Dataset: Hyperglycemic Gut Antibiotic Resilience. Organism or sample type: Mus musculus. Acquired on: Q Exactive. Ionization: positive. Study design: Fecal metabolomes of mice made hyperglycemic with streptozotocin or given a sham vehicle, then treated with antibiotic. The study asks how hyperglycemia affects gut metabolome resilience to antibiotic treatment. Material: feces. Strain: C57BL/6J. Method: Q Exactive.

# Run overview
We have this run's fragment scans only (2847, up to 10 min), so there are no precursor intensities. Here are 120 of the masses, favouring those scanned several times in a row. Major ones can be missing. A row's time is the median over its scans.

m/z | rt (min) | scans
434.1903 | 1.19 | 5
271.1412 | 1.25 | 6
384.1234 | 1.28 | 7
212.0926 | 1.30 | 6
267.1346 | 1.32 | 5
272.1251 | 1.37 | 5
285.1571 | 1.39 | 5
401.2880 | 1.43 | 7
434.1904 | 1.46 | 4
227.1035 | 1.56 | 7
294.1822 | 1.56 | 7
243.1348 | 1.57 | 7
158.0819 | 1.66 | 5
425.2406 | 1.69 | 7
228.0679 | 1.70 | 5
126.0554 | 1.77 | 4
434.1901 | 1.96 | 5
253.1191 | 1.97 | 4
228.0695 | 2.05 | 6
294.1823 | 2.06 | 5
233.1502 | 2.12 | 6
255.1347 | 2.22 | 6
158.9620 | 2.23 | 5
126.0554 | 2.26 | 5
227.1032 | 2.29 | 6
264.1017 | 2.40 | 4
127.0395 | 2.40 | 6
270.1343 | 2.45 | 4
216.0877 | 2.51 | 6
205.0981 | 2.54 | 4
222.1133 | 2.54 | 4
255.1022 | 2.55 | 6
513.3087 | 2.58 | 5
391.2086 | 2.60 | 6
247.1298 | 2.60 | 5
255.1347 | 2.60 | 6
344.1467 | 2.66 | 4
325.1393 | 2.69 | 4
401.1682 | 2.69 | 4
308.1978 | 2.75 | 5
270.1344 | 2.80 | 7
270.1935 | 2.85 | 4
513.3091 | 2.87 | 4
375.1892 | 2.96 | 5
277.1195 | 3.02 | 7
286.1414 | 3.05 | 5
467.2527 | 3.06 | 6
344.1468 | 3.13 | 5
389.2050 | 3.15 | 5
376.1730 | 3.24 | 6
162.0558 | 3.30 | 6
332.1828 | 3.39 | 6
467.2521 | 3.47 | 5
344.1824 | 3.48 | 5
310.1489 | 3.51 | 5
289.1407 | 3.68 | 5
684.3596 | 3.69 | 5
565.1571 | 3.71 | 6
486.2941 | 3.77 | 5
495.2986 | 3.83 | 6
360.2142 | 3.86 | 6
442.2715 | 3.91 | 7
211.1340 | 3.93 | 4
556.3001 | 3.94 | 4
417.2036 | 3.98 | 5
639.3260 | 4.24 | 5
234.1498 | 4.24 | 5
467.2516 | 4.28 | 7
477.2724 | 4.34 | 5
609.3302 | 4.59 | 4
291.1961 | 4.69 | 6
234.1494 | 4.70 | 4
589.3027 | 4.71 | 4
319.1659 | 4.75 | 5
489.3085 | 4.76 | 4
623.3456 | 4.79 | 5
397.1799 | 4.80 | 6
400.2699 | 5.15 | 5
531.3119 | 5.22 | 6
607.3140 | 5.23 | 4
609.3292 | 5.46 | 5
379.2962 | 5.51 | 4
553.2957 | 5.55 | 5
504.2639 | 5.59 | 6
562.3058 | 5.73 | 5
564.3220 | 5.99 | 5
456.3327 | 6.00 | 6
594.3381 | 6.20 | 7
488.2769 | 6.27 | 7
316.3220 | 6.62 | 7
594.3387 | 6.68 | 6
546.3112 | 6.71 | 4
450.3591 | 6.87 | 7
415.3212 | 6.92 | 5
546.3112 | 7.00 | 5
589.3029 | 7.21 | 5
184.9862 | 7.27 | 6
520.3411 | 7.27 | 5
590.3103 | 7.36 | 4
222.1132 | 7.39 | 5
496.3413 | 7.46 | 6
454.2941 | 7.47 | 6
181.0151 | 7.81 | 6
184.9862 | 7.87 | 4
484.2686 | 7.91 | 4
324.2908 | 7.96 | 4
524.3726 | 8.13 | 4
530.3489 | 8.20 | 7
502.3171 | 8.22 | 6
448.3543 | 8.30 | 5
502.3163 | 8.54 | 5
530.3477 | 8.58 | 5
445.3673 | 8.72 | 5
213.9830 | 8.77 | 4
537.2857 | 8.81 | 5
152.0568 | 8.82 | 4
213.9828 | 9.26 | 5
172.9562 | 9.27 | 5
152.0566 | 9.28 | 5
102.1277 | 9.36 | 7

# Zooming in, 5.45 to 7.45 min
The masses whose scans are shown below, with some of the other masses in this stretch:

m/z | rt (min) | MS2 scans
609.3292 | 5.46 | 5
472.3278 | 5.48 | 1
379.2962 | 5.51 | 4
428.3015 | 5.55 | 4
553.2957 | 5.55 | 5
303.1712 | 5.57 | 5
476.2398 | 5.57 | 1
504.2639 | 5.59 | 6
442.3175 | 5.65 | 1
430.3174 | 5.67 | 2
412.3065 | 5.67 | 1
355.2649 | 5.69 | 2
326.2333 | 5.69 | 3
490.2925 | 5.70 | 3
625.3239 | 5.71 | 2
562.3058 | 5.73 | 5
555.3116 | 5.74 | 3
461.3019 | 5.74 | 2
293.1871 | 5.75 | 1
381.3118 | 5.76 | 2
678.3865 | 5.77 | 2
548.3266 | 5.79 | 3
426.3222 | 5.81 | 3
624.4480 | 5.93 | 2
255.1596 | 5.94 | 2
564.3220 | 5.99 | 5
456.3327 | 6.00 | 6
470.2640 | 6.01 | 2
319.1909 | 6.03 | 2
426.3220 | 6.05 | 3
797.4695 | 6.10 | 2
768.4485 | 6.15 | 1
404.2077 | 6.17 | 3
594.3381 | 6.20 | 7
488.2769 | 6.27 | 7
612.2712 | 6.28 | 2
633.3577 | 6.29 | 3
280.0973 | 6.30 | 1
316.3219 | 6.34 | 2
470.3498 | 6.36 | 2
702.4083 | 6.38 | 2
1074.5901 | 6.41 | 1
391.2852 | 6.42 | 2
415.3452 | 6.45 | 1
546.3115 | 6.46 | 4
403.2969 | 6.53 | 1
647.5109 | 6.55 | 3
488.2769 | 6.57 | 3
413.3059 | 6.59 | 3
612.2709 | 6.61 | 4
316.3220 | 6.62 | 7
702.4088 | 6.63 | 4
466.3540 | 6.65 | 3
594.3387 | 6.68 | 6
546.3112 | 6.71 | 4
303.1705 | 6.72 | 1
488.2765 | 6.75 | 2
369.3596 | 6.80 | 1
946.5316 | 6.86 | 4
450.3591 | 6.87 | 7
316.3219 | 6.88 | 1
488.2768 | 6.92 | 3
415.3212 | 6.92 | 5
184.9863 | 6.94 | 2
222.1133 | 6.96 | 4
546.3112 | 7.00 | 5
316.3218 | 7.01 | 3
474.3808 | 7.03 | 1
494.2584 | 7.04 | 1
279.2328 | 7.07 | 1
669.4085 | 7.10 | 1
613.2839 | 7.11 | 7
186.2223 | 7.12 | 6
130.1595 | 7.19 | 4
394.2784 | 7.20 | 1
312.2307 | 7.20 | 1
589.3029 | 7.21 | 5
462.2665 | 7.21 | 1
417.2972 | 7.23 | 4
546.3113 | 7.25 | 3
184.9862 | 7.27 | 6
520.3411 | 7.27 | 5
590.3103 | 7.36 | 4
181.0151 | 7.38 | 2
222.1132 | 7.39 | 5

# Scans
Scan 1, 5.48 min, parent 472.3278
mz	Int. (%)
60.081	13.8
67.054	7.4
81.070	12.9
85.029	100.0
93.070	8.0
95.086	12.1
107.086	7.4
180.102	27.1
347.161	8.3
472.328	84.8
Tentatively the lipid CAR 18:2;O3 (C25H45NO7, [M+H]+).
Fragment ions:
- m/z 60.081 C3H10N+
- m/z 67.054 C5H7+
- m/z 81.070 C6H9+
- m/z 85.029 C4H5O2+
- m/z 93.070 C7H9+
- m/z 95.086 C7H11+
- m/z 107.086 C8H11+
- m/z 180.102 C10H14NO2+
- m/z 472.328 C25H46NO7+ (precursor)

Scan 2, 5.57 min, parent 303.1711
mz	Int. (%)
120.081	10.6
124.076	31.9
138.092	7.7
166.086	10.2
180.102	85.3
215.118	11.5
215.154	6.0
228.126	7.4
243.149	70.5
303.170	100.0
[M+H]+ of C17H22N2O3; a weak lead is CCC1=C(C)C(=O)NC1=Cc1[nH]c(C)c(CCC(=O)O)c1C or something close to it.
Candidates for C17H22N2O3 [M+H]+, with the chance of each:
- 36% CCC1=C(C)C(=O)NC1=Cc1[nH]c(C)c(CCC(=O)O)c1C
- 3% CCC1=C(CC)C(=Cc2[nH]cc(CCC(=O)O)c2C)NC1=O
- 61% none of these
Fragment ions:
- m/z 120.081 C8H10N+
- m/z 124.076 C7H10NO+
- m/z 138.092 C8H12NO+
- m/z 166.086 C9H12NO2+
- m/z 180.102 C10H14NO2+
- m/z 215.118 C13H15N2O+ (C4H8O2 lost)
- m/z 215.154 C14H19N2+ (C3H4O3 lost)
- m/z 243.149 C15H19N2O+ (C2H4O2 lost)
- m/z 303.170 C17H23N2O3+ (precursor)

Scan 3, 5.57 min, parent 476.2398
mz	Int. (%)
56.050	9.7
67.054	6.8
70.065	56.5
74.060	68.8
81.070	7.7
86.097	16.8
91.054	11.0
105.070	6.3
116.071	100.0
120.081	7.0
Ion formula probably C24H34N3O7+. Class: Carboxylic acids and derivatives.
Fragment ions:
- m/z 56.050 C3H6N+
- m/z 67.054 C5H7+
- m/z 70.065 C4H8N+
- m/z 74.060 C3H8NO+
- m/z 81.070 C6H9+
- m/z 86.097 C5H12N+
- m/z 91.054 C7H7+
- m/z 105.070 C8H9+
- m/z 116.071 C5H10NO2+
- m/z 120.081 C8H10N+

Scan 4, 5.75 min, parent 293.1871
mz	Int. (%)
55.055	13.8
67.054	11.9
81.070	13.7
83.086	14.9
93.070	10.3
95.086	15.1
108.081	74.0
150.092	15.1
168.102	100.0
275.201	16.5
Ion formula probably C16H25N2O3+. This spectrum alone may not be enough to confirm it.
Fragment ions:
- m/z 55.055 C4H7+
- m/z 67.054 C5H7+
- m/z 81.070 C6H9+
- m/z 83.086 C6H11+
- m/z 93.070 C7H9+
- m/z 95.086 C7H11+
- m/z 108.081 C7H10N+
- m/z 150.092 C9H12NO+
- m/z 168.102 C9H14NO2+

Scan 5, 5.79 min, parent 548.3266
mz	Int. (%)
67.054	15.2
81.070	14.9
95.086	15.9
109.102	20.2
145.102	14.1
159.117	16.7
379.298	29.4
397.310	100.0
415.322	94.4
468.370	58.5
The ion is C27H50NO8S+.

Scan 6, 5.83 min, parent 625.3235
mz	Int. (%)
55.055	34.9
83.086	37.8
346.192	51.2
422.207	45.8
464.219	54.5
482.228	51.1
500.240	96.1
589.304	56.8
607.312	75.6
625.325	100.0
Ion formula probably C33H45N4O8+.
Fragment ions:
- m/z 55.055 C4H7+
- m/z 83.086 C6H11+
- m/z 346.192 C22H24N3O+
- m/z 422.207 C24H28N3O4+
- m/z 464.219 C26H30N3O5+
- m/z 482.228 C26H32N3O6+
- m/z 500.240 C26H34N3O7+
- m/z 589.304 C33H41N4O6+ (2 H2O lost)
- m/z 607.312 C33H43N4O7+ (H2O lost)
- m/z 625.325 C33H45N4O8+ (precursor)

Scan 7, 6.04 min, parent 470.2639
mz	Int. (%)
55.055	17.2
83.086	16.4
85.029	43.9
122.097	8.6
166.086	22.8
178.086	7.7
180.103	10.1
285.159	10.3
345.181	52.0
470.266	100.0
Ion formula probably C26H36N3O5+. This ion alone may not settle the call.
Fragment ions:
- m/z 55.055 C4H7+
- m/z 83.086 C6H11+
- m/z 85.029 C4H5O2+
- m/z 122.097 C8H12N+
- m/z 166.086 C9H12NO2+
- m/z 178.086 C10H12NO2+
- m/z 180.103 C10H14NO2+
- m/z 285.159 C17H21N2O2+
- m/z 345.181 C19H25N2O4+
- m/z 470.266 C26H36N3O5+ (precursor)

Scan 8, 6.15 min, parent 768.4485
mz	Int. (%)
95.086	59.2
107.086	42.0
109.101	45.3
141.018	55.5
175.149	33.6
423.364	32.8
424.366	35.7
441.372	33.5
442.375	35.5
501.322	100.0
Small ions: 109.101 C8H13+, 107.086 C8H11+, 95.086 C7H11+. Formula: undetermined. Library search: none.

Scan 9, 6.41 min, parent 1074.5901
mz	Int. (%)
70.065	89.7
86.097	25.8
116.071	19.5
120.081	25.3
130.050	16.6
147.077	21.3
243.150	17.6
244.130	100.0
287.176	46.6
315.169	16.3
C54H92NO16S2+; most likely C27H44O8S as [2M+NH4]+. No structure assigned. This ion alone may not settle the call.
Fragment ions:
- m/z 70.065 C4H8N+
- m/z 86.097 C5H12N+
- m/z 116.071 C5H10NO2+
- m/z 120.081 C8H10N+
- m/z 130.050 C5H8NO3+

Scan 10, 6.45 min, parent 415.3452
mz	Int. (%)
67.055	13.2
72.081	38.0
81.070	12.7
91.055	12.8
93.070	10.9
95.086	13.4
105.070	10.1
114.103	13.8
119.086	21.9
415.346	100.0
C25H43N4O+; most likely C25H42N4O as [M+H]+. No structure assigned.
Fragment ions:
- m/z 67.055 C5H7+
- m/z 72.081 C4H10N+
- m/z 81.070 C6H9+
- m/z 91.055 C7H7+
- m/z 93.070 C7H9+
- m/z 95.086 C7H11+
- m/z 105.070 C8H9+
- m/z 114.103 C5H12N3+
- m/z 119.086 C9H11+
- m/z 415.346 C25H43N4O+ (precursor)

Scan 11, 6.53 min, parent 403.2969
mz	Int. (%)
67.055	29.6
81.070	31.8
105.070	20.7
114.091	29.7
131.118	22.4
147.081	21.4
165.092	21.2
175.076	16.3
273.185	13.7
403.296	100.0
Ion formula probably C24H39N2O3+.
Fragment ions:
- m/z 67.055 C5H7+
- m/z 81.070 C6H9+
- m/z 105.070 C8H9+
- m/z 114.091 C6H12NO+
- m/z 131.118 C6H15N2O+
- m/z 147.081 C10H11O+
- m/z 165.092 C10H13O2+
- m/z 175.076 C11H11O2+
- m/z 273.185 C18H25O2+
- m/z 403.296 C24H39N2O3+ (precursor)

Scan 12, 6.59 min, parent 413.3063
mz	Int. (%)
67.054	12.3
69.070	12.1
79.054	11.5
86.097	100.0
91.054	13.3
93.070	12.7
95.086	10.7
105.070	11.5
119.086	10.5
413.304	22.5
Small ions: 119.086 C9H11+, 105.070 C8H9+, 95.086 C7H11+, 93.070 C7H9+, 91.054 C7H7+, 86.097 C5H12N+, 79.054 C6H7+, 69.070 C5H9+, 67.054 C5H7+. Possible markers: 86.097 (leucine or isoleucine immonium). Formula: undetermined. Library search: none.

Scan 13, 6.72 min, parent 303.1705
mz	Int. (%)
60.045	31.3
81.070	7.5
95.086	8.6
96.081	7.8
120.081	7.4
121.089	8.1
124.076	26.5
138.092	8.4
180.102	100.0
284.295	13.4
Ion formula probably C17H23N2O3+.
Fragment ions:
- m/z 60.045 C2H6NO+
- m/z 81.070 C6H9+
- m/z 95.086 C7H11+
- m/z 96.081 C6H10N+
- m/z 120.081 C8H10N+
- m/z 124.076 C7H10NO+
- m/z 138.092 C8H12NO+
- m/z 180.102 C10H14NO2+

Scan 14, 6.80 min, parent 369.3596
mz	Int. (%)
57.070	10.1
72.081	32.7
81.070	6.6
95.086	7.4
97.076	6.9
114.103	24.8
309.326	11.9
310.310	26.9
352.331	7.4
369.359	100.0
C21H45N4O+; most likely C21H44N4O as [M+H]+. No structure assigned. Class: Carboximidic acids and derivatives.
Candidates for C21H44N4O [M+H]+, with the chance of each:
- 18% N-[4-(diaminomethylideneamino)butyl]hexadecanamide, CCCCCCCCCCCCCCCC(=O)NCCCCN=C(N)N
- 82% none of these
Fragment ions:
- m/z 57.070 C4H9+
- m/z 72.081 C4H10N+
- m/z 81.070 C6H9+
- m/z 95.086 C7H11+
- m/z 97.076 C5H9N2+
- m/z 114.103 C5H12N3+
- m/z 309.326 C20H41N2+ (CH4N2O lost)
- m/z 310.310 C20H40NO+ (CH5N3 lost)
- m/z 352.331 C21H42N3O+ (NH3 lost)
- m/z 369.359 C21H45N4O+ (precursor)

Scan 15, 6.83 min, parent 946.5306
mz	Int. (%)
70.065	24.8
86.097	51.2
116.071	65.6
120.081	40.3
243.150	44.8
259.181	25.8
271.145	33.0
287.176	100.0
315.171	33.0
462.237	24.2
Small ions: 120.081 C8H10N+, 116.071 C5H10NO2+, 86.097 C5H12N+, 70.065 C4H8N+. Possible markers: 120.081 (phenylalanine immonium), 86.097 (leucine or isoleucine immonium), 70.065 (proline immonium). Formula: undetermined. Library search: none.

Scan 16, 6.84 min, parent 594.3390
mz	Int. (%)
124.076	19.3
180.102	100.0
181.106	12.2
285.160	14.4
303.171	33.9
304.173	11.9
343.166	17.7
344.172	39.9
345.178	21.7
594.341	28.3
[M+H]+ of C33H44N4O6; best candidate, uncertain: Urobilinogen, CCC1=C(C)C(Cc2[nH]c(Cc3[nH]c(CC4NC(=O)C(C)=C4CC)c(C)c3CCC(=O)O)c(CCC(=O)O)c2C)NC1=O. What was isolated is the M+1 isotope of that ion.

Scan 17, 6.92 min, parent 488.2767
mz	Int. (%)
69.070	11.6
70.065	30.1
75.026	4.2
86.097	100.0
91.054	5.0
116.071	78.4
Ion formula probably C26H38N3O6+.
Fragment ions:
- m/z 69.070 C5H9+
- m/z 70.065 C4H8N+
- m/z 86.097 C5H12N+
- m/z 91.054 C7H7+
- m/z 116.071 C5H10NO2+

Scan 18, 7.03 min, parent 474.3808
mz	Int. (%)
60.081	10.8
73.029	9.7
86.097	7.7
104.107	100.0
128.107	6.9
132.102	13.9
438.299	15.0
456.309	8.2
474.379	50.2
Ion formula probably C26H52NO6+.
Fragment ions:
- m/z 60.081 C3H10N+
- m/z 73.029 C3H5O2+
- m/z 86.097 C5H12N+
- m/z 104.107 C5H14NO+
- m/z 128.107 C7H14NO+
- m/z 132.102 C6H14NO2+
- m/z 474.379 C26H52NO6+ (precursor)

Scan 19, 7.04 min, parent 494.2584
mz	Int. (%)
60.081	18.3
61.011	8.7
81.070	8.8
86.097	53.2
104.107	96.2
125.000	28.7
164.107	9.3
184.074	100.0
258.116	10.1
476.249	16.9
Mass differences fit H2O to 476.249. Formula candidates: C26H40NO6S+ 0.74. If C26H40NO6S+: assigned product ions: 476.249 C26H38NO5S+, 258.116 C12H20NO3S+, 164.107 C10H14NO+, 104.107 C5H14NO+, 86.097 C5H12N+, 81.070 C6H9+, 61.011 C2H5S+, 60.081 C3H10N+. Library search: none.

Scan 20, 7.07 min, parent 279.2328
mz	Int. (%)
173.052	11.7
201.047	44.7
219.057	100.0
The ion is C18H31O2+. A better scan would help confirm this.

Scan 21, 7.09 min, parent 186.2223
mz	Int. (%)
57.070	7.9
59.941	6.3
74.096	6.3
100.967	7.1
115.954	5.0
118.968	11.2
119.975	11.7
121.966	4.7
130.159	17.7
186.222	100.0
The ion is C12H28N+.

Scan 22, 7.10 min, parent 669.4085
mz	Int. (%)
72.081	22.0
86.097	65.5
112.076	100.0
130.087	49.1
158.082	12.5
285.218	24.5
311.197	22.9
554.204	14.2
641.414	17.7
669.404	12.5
Mass differences fit CO to 641.414. Small ions: 158.082 C7H12NO3+, 86.097 C5H12N+, 72.081 C4H10N+. Possible markers: 86.097 (leucine or isoleucine immonium). Formula: undetermined. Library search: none.

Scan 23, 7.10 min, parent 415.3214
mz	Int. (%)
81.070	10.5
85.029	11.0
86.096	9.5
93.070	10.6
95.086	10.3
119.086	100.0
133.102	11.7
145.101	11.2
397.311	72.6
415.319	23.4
The ion is C27H43O3+.
Fragment ions:
- m/z 81.070 C6H9+
- m/z 85.029 C4H5O2+
- m/z 93.070 C7H9+
- m/z 95.086 C7H11+
- m/z 119.086 C9H11+
- m/z 133.102 C10H13+
- m/z 145.101 C11H13+
- m/z 397.311 C27H41O2+ (H2O lost)
- m/z 415.319 C27H43O3+ (precursor)

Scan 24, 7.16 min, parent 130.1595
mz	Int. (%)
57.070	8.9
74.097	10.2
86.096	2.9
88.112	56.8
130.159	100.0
The ion is C8H20N+. Possibly formed in the source.
Fragment ions:
- m/z 57.070 C4H9+ (C4H11N lost)
- m/z 74.097 C4H12N+ (C4H8 lost)
- m/z 86.096 C5H12N+ (C3H8 lost)
- m/z 88.112 C5H14N+ (C3H6 lost)
- m/z 130.159 C8H20N+ (precursor)

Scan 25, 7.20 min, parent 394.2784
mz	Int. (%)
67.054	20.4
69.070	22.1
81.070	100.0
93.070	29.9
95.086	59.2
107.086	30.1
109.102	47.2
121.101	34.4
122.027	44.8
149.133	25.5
[M+H]+ of C23H39NO2S; best candidate, uncertain: S-geranylgeranyl-cysteine, CC(C)=CCCC(C)=CCCC(C)=CCCC(C)=CCSCC(N)C(=O)O. Class: Prenol lipids.
Candidates for C23H39NO2S [M+H]+, with the chance of each:
- 58% S-geranylgeranyl-cysteine, CC(C)=CCCC(C)=CCCC(C)=CCCC(C)=CCSCC(N)C(=O)O
- 6% CC(C)=CCCC(C)=CCC(C=C(C)CCC=C(C)C)SCC(N)C(=O)O
- 5% CC(C)=CCCC(C)=CCCC(C)=CCCC(C)=CCNC(CS)C(=O)O
- 3% CC(C)=CCCC(C)=CCCC(C)=CCCC(C)=CCOC(=O)C(N)CS
- 28% none of these
Fragment ions:
- m/z 67.054 C5H7+
- m/z 69.070 C5H9+
- m/z 81.070 C6H9+
- m/z 93.070 C7H9+
- m/z 95.086 C7H11+
- m/z 107.086 C8H11+
- m/z 109.102 C8H13+
- m/z 121.101 C9H13+
- m/z 122.027 C3H8NO2S+
- m/z 149.133 C11H17+

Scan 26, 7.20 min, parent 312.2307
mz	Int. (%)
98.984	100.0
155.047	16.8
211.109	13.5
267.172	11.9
C14H35NO4P+; most likely C14H31O4P as [M+NH4]+. No structure assigned.
Candidates for C14H31O4P [M+NH4]+, with the chance of each:
- 11% dibutyl hexyl phosphate, CCCCCCOP(=O)(OCCCC)OCCCC
- 4% butyl ethyl octyl phosphate, CCCCCCCCOP(=O)(OCC)OCCCC
- 85% none of these
Fragment ions:
- m/z 98.984 H4O4P+
- m/z 155.047 C4H12O4P+
- m/z 211.109 C8H20O4P+
- m/z 267.172 C12H28O4P+ (C2H7N lost)

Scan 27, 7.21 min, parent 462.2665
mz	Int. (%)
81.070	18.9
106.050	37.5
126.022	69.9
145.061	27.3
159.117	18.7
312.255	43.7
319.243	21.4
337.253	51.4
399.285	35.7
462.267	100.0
The ion is best explained as C26H40NO4S+.
Fragment ions:
- m/z 81.070 C6H9+
- m/z 106.050 C3H8NO3+
- m/z 126.022 C2H8NO3S+
- m/z 159.117 C12H15+
- m/z 312.255 C18H34NO3+
- m/z 319.243 C24H31+
- m/z 337.253 C24H33O+
- m/z 462.267 C26H40NO4S+ (precursor)

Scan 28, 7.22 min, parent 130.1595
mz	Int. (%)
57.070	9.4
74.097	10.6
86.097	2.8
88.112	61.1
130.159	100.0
The ion is C8H20N+. Possibly formed in the source.
Fragment ions:
- m/z 57.070 C4H9+ (C4H11N lost)
- m/z 74.097 C4H12N+ (C4H8 lost)
- m/z 86.097 C5H12N+ (C3H8 lost)
- m/z 88.112 C5H14N+ (C3H6 lost)
- m/z 130.159 C8H20N+ (precursor)

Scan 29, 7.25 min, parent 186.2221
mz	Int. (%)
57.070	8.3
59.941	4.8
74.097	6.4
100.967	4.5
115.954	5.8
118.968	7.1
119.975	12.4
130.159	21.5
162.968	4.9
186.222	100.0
The ion is C12H28N+.

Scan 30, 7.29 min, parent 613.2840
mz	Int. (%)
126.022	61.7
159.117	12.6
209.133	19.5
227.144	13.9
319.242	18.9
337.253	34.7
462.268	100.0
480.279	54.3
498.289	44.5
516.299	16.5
[M+NH4]+ of C26H45NO10S2; a weak lead is 3-Sulfocholyltaurine, CC(CCC(=O)NCCS(=O)(=O)O)C1CCC2C3C(O)CC4CC(OS(=O)(=O)O)CCC4(C)C3CC(O)C12C or something close to it. Class: Steroids and steroid derivatives.
Candidates for C26H45NO10S2 [M+NH4]+, with the chance of each:
- 26% 3-Sulfocholyltaurine, CC(CCC(=O)NCCS(=O)(=O)O)C1CCC2C3C(O)CC4CC(OS(=O)(=O)O)CCC4(C)C3CC(O)C12C
- 16% CC(CCC(=O)NCCS(=O)(=O)O)C1CCC2C3C(OS(=O)(=O)O)CC4CC(O)CCC4(C)C3CC(O)C12C
- 58% none of these
Fragment ions:
- m/z 126.022 C2H8NO3S+
- m/z 159.117 C12H15+
- m/z 227.144 C16H19O+
- m/z 462.268 C22H40NO9+
- m/z 480.279 C22H42NO10+
- m/z 516.299 C26H46NO7S+ (H3NO3S lost)

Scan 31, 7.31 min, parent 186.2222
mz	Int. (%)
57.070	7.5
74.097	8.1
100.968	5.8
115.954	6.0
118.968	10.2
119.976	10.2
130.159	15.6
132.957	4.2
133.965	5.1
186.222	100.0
The ion is C12H28N+.

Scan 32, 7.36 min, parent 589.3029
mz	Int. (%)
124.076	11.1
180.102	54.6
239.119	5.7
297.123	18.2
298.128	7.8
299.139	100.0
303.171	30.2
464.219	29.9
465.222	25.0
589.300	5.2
[M+H]+ of C33H40N4O6; a weak lead is C=CC1=C(C)C(Cc2[nH]c(Cc3[nH]c(C=C4NC(=O)C(C)=C4CC)c(C)c3CCC(=O)O)c(CCC(=O)O)c2C)NC1=O or something close to it. Class: Tetrapyrroles and derivatives.
Fragment ions:
- m/z 124.076 C7H10NO+
- m/z 180.102 C10H14NO2+
- m/z 239.119 C15H15N2O+
- m/z 297.123 C17H17N2O3+
- m/z 299.139 C17H19N2O3+
- m/z 303.171 C17H23N2O3+
- m/z 464.219 C26H30N3O5+
- m/z 589.300 C33H41N4O6+ (precursor)

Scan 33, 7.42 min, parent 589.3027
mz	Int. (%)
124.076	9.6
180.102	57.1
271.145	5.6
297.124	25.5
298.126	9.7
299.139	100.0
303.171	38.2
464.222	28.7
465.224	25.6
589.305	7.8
[M+H]+ of C33H40N4O6; a weak lead is C=CC1=C(C)C(Cc2[nH]c(Cc3[nH]c(C=C4NC(=O)C(C)=C4CC)c(C)c3CCC(=O)O)c(CCC(=O)O)c2C)NC1=O or something close to it.
Fragment ions:
- m/z 124.076 C7H10NO+
- m/z 180.102 C10H14NO2+
- m/z 271.145 C16H19N2O2+
- m/z 297.124 C17H17N2O3+
- m/z 299.139 C17H19N2O3+
- m/z 303.171 C17H23N2O3+
- m/z 589.305 C33H41N4O6+ (precursor)

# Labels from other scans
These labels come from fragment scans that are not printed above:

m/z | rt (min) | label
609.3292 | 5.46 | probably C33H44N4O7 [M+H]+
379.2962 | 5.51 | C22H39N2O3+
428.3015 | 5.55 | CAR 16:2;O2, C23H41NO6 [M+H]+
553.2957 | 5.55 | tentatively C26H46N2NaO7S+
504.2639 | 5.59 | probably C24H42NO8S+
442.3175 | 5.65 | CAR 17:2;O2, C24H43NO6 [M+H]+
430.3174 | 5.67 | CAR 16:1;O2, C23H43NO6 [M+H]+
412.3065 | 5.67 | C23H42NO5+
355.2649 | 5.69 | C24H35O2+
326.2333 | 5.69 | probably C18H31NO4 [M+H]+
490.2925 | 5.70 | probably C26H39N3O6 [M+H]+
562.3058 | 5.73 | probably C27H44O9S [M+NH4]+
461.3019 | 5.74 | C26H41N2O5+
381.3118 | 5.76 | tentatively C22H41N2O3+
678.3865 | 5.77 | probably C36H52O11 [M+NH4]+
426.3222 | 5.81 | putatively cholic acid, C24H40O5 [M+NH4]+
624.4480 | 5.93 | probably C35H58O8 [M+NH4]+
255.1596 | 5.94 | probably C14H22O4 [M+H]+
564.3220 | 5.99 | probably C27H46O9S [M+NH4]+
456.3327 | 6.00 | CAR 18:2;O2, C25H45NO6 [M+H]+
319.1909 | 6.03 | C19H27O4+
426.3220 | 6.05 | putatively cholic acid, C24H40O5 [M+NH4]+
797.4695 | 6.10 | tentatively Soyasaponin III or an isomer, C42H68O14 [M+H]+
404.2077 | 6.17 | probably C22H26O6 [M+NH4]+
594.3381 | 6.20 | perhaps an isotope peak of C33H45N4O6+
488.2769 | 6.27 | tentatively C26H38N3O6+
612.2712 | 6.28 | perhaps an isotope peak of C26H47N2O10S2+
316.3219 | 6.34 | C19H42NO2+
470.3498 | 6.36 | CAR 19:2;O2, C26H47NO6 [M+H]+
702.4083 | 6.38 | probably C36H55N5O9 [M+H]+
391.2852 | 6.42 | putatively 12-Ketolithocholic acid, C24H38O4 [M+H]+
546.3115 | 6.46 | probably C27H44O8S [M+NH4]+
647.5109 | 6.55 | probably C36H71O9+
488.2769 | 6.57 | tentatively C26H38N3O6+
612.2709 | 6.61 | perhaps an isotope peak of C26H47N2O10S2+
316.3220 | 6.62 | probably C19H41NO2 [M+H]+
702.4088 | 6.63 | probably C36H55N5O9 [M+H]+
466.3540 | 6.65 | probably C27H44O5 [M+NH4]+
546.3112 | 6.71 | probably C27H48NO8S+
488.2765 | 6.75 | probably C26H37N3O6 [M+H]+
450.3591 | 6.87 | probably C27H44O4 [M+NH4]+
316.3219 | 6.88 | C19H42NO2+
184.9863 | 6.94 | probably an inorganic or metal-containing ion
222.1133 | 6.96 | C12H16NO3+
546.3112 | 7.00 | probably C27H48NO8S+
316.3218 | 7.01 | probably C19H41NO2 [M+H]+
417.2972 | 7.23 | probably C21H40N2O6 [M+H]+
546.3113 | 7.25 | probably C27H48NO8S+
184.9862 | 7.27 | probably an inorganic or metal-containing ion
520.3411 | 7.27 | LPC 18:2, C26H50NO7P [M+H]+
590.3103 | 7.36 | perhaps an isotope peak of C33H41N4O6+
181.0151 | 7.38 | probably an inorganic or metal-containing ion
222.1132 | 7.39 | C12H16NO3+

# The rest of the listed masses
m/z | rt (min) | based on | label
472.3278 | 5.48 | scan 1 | tentatively CAR 18:2;O3, C25H45NO7 [M+H]+
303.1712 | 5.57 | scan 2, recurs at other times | tentatively CCC1=C(C)C(=O)NC1=Cc1[nH]c(C)c(CCC(=O)O)c1C or an isomer, C17H22N2O3 [M+H]+ (perhaps background, or a peak's tail)
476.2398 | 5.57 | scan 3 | tentatively C24H34N3O7+
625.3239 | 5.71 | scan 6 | tentatively C33H45N4O8+
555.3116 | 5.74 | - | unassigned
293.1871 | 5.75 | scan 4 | tentatively C16H25N2O3+
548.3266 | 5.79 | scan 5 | probably C27H50NO8S+
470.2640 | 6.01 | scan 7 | tentatively C26H36N3O5+
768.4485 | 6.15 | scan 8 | unassigned
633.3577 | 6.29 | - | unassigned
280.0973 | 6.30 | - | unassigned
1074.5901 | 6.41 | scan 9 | probably C27H44O8S [2M+NH4]+
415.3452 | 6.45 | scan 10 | probably C25H42N4O [M+H]+
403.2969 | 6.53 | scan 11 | tentatively C24H39N2O3+
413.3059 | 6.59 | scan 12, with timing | probably [M+H-2H2O]+ of the molecule that gives 466.3540 (C27H44O5)
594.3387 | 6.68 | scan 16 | perhaps an isotope peak of C33H45N4O6+
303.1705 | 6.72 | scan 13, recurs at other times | tentatively C17H23N2O3+ (perhaps background, or a peak's tail)
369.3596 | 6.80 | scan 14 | probably C21H44N4O [M+H]+
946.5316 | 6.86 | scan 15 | unassigned
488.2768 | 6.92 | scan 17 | tentatively C26H38N3O6+
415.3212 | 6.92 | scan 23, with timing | probably [M+H-H2O]+ of the molecule that gives 450.3591 (C27H44O4)
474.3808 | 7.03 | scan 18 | tentatively C26H52NO6+
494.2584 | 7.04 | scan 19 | unassigned
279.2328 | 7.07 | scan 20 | probably C18H31O2+
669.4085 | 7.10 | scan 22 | unassigned
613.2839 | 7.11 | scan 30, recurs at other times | tentatively 3-Sulfocholyltaurine or an isomer, C26H45NO10S2 [M+NH4]+ (perhaps background, or a peak's tail)
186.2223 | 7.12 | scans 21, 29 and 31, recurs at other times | probably C12H28N+ (perhaps background, or a peak's tail)
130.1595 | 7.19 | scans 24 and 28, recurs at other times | C8H20N+ (perhaps background, or a peak's tail)
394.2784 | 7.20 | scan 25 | tentatively S-geranylgeranyl-cysteine, C23H39NO2S [M+H]+
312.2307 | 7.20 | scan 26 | probably C14H31O4P [M+NH4]+
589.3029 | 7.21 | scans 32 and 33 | tentatively C=CC1=C(C)C(Cc2[nH]c(Cc3[nH]c(C=C4NC(=O)C(C)=C4CC)c(C)c3CCC(=O)O)c(CCC(=O)O)c2C)NC1=O or an isomer, C33H40N4O6 [M+H]+
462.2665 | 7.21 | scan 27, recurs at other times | C26H40NO4S+ (perhaps background, or a peak's tail)

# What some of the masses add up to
- At 6.65 min, 2 masses probably come from one molecule, C27H44O5: 466.3540 [M+NH4]+ and 413.3059 [M+H-2H2O]+.
- At 6.87 min, 2 masses probably come from one molecule, C27H44O4: 450.3591 [M+NH4]+ and 415.3212 [M+H-H2O]+.